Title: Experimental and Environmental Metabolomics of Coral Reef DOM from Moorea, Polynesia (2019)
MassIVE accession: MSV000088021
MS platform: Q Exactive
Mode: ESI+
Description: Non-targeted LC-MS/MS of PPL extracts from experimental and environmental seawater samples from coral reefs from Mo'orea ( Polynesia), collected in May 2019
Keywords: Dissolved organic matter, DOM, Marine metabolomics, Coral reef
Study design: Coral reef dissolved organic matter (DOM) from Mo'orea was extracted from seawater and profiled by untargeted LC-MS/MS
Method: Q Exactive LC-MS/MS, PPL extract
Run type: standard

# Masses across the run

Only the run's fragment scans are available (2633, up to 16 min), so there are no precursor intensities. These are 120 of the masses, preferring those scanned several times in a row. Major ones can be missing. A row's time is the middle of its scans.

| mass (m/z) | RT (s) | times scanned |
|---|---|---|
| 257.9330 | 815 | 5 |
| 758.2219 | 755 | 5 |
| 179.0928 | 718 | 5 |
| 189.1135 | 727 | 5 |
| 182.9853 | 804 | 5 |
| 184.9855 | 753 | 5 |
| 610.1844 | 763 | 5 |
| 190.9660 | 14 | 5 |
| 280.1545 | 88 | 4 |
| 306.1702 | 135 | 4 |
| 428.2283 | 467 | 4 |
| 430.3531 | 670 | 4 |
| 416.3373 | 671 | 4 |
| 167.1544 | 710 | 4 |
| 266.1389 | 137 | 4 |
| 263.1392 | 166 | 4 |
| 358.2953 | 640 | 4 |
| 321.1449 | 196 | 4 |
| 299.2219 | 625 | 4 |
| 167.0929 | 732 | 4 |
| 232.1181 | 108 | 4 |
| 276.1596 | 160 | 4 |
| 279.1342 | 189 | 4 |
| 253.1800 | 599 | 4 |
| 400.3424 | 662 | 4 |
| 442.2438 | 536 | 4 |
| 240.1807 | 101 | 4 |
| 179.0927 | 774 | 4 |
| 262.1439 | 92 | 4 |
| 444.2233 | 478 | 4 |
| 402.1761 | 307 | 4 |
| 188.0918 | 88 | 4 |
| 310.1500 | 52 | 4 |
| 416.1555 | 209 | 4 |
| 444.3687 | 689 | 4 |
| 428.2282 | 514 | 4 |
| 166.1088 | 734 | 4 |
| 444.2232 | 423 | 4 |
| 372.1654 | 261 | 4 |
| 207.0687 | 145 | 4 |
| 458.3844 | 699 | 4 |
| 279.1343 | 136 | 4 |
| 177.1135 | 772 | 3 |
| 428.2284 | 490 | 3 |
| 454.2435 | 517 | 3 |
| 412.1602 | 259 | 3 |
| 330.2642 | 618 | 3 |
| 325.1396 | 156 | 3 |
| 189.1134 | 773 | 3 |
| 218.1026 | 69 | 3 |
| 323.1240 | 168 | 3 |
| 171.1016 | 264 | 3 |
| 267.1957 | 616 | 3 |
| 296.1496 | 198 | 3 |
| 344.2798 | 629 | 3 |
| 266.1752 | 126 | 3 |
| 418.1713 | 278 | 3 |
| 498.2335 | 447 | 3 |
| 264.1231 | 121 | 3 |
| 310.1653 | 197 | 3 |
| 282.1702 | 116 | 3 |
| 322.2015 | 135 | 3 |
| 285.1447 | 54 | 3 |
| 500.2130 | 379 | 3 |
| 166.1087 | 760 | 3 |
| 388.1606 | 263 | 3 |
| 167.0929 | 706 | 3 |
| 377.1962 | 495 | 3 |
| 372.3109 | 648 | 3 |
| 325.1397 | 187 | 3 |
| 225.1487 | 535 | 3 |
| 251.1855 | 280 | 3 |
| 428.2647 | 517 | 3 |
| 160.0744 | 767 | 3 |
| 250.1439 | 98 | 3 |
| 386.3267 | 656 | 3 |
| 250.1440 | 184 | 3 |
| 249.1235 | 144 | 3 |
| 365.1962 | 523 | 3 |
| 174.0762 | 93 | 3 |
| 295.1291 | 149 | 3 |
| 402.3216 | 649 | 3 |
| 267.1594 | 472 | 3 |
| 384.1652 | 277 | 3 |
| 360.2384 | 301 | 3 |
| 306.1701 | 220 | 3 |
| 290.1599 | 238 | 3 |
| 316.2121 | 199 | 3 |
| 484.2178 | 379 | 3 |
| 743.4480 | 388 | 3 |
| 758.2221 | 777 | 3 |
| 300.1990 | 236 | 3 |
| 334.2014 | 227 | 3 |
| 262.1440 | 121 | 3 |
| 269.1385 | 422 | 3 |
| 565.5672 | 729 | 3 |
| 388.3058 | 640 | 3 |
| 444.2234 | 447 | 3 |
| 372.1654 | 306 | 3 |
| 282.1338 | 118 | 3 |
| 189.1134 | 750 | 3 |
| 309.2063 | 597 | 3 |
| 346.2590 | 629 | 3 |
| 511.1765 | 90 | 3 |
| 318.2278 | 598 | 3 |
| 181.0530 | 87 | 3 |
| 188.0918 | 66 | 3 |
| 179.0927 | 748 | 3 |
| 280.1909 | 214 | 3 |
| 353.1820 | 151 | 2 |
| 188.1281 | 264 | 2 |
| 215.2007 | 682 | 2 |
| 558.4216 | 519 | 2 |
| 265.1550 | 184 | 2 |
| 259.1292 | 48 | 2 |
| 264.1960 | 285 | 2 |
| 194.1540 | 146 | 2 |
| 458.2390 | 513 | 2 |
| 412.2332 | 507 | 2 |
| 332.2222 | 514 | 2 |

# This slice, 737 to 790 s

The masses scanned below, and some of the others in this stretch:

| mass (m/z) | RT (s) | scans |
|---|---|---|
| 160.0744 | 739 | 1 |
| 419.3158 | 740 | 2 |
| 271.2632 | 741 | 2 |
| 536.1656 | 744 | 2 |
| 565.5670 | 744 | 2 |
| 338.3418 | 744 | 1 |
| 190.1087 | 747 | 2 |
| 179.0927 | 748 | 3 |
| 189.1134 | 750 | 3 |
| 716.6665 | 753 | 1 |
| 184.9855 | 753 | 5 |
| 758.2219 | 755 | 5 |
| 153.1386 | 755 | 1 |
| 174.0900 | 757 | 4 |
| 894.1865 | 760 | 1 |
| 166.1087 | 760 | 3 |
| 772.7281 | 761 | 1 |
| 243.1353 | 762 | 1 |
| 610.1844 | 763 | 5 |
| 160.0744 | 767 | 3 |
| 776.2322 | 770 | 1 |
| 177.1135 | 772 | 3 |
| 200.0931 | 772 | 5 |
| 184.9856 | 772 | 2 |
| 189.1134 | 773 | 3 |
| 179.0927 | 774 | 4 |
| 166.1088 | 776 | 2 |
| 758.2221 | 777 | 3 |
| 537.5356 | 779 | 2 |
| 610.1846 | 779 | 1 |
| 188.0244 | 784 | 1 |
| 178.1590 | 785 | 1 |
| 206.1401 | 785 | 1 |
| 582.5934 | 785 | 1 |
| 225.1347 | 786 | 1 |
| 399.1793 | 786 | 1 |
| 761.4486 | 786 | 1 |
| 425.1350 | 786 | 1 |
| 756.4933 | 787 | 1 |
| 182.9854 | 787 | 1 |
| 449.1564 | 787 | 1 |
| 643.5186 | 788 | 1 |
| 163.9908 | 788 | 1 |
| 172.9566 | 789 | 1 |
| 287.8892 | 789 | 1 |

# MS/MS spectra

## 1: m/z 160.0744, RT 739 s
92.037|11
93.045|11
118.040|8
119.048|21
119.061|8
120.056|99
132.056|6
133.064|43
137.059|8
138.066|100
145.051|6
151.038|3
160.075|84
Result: Mass differences fit HCN to 133.064. By mass alone: 132.056 C7H6N3+, 120.056 C6H6N3+, 119.061 C7H7N2+, 118.040 C6H4N3+, 93.045 C5H5N2+.

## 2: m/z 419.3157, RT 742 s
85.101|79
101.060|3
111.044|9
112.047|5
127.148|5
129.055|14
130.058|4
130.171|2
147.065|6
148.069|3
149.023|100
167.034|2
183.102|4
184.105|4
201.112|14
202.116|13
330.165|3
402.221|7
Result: Fragment formulas: 201.112 C10H17O4+, 149.023 C8H5O3+, 129.055 C6H9O3+, 85.101 C6H13+. Likely formula C26H42O4 ([M+H]+, ion C26H43O4+). (p = 0.94)

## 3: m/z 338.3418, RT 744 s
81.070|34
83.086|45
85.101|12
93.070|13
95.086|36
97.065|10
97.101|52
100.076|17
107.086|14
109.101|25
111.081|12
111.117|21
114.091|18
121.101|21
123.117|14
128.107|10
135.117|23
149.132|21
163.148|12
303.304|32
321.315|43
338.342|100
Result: Mass differences fit NH3 to 321.315, H2O + NH3 to 303.304. Assigned product ions: 97.101 C7H13+, 83.086 C6H11+. Likely formula C22H43NO ([M+H]+, ion C22H44NO+). (p = 0.98)

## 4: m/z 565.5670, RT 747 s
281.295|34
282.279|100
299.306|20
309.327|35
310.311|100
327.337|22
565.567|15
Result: Assigned ions: 310.311 C20H40NO+, 282.279 C18H36NO+. [M+H]+ of C36H72N2O2; probably N-[2-(hexadecanoylamino)ethyl]octadecanamide, CCCCCCCCCCCCCCCCCC(=O)NCCNC(=O)CCCCCCCCCCCCCCC or a near isomer. (p = 0.73)

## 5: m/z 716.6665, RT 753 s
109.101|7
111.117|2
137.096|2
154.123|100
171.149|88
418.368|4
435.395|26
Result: By mass alone: 171.149 C9H19N2O+, 154.123 C9H16NO+, 109.101 C8H13+. Candidate ion formulas, none certain: C45H86N3O3+, score 0.45.

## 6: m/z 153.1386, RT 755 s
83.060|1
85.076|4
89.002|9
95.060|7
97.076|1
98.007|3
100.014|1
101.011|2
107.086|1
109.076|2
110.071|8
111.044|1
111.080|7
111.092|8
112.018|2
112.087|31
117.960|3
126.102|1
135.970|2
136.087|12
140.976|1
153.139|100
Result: Mass differences fit C3H6 to 111.092, C5H8 to 85.076. Ion formula probably C9H17N2+. The call may need more than this one scan.

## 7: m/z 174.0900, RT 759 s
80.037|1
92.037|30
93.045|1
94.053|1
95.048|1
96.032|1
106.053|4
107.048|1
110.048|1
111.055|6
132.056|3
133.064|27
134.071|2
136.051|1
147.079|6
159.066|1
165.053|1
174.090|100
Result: Mass differences fit HCN to 147.079. By mass alone: 134.071 C7H8N3+, 132.056 C7H6N3+.

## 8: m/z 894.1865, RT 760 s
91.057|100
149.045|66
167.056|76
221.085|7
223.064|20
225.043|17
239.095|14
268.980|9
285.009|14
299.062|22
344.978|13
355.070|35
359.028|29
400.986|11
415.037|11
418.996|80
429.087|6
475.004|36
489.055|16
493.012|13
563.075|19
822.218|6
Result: Reads as siloxane background ion. (p = 0.95)

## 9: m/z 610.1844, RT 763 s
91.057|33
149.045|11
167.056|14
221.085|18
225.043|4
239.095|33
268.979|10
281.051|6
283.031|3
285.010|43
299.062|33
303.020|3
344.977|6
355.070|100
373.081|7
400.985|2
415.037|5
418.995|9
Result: Reads as siloxane background ion. (p = 0.95)

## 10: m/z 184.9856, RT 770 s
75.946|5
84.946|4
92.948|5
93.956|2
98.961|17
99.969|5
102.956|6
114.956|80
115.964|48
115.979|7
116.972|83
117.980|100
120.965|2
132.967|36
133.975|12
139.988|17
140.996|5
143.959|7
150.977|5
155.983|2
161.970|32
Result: Reads as inorganic or metal-containing ion. (p = 0.80)

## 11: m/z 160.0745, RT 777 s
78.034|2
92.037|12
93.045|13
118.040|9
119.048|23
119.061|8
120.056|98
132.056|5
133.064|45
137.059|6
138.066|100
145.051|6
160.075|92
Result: Mass differences fit HCN to 133.064. By mass alone: 145.051 C7H5N4+, 120.056 C6H6N3+, 119.061 C7H7N2+, 118.040 C6H4N3+, 93.045 C5H5N2+.

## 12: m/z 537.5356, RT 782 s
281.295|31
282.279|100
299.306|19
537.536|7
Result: [M+H]+ of C34H68N2O2; probably N-[2-(hexadecanoylamino)ethyl]hexadecanamide, CCCCCCCCCCCCCCCC(=O)NCCNC(=O)CCCCCCCCCCCCCCC or a near isomer. (p = 0.73) Class: Fatty Acyls.

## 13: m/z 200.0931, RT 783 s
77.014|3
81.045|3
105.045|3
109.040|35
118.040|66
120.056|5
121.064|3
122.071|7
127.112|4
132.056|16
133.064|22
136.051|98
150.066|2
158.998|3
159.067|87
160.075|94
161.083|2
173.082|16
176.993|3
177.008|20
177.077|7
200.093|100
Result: Mass differences fit HCN to 173.082. Fragment formulas: 159.067 C8H7N4+, 118.040 C6H4N3+. Composition C10H10N5+; not identified further. (p = 0.93)

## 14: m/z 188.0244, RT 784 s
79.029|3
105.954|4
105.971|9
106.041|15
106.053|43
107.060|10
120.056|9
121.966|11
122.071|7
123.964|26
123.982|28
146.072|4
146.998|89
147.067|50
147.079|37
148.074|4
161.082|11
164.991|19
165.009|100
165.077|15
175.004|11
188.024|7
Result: Likely iron adduct ion: FeC5H12N2O2+. A better scan would help confirm this. (p = 0.79)

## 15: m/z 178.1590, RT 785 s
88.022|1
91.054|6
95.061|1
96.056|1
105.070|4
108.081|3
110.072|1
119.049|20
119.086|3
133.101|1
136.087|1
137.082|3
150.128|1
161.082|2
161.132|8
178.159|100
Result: Mass differences fit NH3 to 161.132, C3H9N to 119.086. Likely formula C12H19N ([M+H]+, ion C12H20N+). (p = 0.92)

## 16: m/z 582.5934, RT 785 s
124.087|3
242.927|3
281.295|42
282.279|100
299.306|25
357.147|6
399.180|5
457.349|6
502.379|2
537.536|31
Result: Mass differences fit C2H7N to 537.536. Assigned ions: 282.279 C18H36NO+, 281.295 C18H37N2+. Likely formula C36H72N2O2 ([M+NH4]+, ion C36H76N3O2+). (p = 0.75).
Ranked candidates for C36H72N2O2 [M+NH4]+: N-[2-(hexadecanoylamino)ethyl]octadecanamide, CCCCCCCCCCCCCCCCCC(=O)NCCNC(=O)CCCCCCCCCCCCCCC, p=0.38 | something else, p=0.62

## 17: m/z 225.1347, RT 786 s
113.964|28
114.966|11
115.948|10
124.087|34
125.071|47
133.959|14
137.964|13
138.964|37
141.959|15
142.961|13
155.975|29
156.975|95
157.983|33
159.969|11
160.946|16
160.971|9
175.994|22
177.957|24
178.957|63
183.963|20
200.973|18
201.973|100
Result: Ion formula probably C10H17N4O2+. Another ion of the same compound would help confirm this. Much of the strong signal is not assigned to this ion.

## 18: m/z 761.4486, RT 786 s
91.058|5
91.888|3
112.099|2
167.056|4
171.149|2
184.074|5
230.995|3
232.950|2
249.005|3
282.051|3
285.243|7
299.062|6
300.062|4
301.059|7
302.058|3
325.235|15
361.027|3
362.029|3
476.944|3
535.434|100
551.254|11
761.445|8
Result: Likely the lipid SQDG 28:0 (C37H70O12S, [M+Na]+). (p = 0.70)

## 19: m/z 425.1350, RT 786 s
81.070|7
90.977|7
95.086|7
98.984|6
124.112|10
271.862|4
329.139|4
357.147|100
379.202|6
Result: By mass alone: 124.112 C8H14N+, 95.086 C7H11+, 81.070 C6H9+. Candidate ion formulas, none certain: C25H22NaO5+, score 0.15; C17H26N2NaO7S+, score 0.10.

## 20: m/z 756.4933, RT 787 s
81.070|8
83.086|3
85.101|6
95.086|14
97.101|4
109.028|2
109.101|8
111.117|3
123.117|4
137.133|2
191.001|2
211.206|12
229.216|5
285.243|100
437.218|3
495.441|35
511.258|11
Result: Elutes with scan 18, and the two masses fit one molecule, C37H70O12S, as [M+Na]+ there and [M+NH4]+ here. Assigned ions: 495.441 C31H59O4+, 285.243 C17H33O3+, 211.206 C14H27O+, 95.086 C7H11+. sulfoquinovosyldiacylglycerol; SQDG 14:0_14:0; C37H70O12S; [M+NH4]+.

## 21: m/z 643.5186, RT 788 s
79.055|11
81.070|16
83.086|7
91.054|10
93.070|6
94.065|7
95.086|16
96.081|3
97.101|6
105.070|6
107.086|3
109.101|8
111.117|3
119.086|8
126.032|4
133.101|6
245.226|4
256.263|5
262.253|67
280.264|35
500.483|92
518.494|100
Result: Assigned ions: 518.494 C34H64NO2+, 500.483 C34H62NO+, 262.253 C18H32N+. Likely formula C36H71N2O5P ([M+H]+, ion C36H72N2O5P+). (p = 0.72).
Ranked candidates for C36H71N2O5P [M+H]+: CCCCCCCCCC=CCCC=CC(O)C(COP(=O)(O)CCN)NC(=O)CCCCCCCCCCCCCCC, p=0.34 | something else, p=0.66

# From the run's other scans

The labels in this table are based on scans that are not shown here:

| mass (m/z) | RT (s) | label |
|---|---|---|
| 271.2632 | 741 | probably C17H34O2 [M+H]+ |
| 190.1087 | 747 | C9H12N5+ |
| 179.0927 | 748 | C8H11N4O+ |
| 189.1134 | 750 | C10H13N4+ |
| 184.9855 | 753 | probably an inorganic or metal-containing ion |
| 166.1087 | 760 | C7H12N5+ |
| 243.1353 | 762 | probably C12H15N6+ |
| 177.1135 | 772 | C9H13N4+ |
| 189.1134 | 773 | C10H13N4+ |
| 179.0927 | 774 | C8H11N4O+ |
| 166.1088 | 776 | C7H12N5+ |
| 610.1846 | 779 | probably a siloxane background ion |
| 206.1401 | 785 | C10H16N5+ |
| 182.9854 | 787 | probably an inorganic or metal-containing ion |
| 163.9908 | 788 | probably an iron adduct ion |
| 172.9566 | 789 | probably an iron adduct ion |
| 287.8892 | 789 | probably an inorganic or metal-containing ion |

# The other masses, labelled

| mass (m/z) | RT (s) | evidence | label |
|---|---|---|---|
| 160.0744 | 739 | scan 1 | no label |
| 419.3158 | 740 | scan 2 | probably C26H42O4 [M+H]+ |
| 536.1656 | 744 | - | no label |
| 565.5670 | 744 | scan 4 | likely N-[2-(hexadecanoylamino)ethyl]octadecanamide or an isomer, C36H72N2O2 [M+H]+, usually a lab contaminant |
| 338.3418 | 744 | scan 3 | probably C22H43NO [M+H]+ |
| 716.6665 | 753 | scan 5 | no label |
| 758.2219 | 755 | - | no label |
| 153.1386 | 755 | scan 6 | tentatively C9H17N2+ |
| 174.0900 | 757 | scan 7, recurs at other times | no label (perhaps background, or a peak's tail) |
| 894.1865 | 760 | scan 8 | probably a siloxane background ion |
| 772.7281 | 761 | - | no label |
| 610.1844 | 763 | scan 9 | probably a siloxane background ion |
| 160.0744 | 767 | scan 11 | no label |
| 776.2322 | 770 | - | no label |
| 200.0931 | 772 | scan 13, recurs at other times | C10H10N5+ (perhaps background, or a peak's tail) |
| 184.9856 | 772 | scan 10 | probably an inorganic or metal-containing ion |
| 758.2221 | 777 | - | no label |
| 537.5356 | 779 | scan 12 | likely N-[2-(hexadecanoylamino)ethyl]hexadecanamide or an isomer, C34H68N2O2 [M+H]+, usually a lab contaminant |
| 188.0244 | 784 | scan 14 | probably an iron adduct ion |
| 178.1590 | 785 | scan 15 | probably C12H19N [M+H]+ |
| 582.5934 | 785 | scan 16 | probably C36H72N2O2 [M+NH4]+ |
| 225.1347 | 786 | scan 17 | tentatively C10H17N4O2+ (the spectrum may be mixed) |
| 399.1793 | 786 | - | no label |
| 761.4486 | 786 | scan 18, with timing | probably [M+Na]+ of the molecule that gives 756.4933 (SQDG 14:0_14:0) |
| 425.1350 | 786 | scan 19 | no label |
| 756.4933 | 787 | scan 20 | SQDG 14:0_14:0, C37H70O12S [M+NH4]+ |
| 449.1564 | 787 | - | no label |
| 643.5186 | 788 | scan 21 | probably C36H71N2O5P [M+H]+ |

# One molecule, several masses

- At 787 s, 2 masses probably come from one molecule, SQDG 14:0_14:0 (C37H70O12S): 756.4933 [M+NH4]+ and 761.4486 [M+Na]+.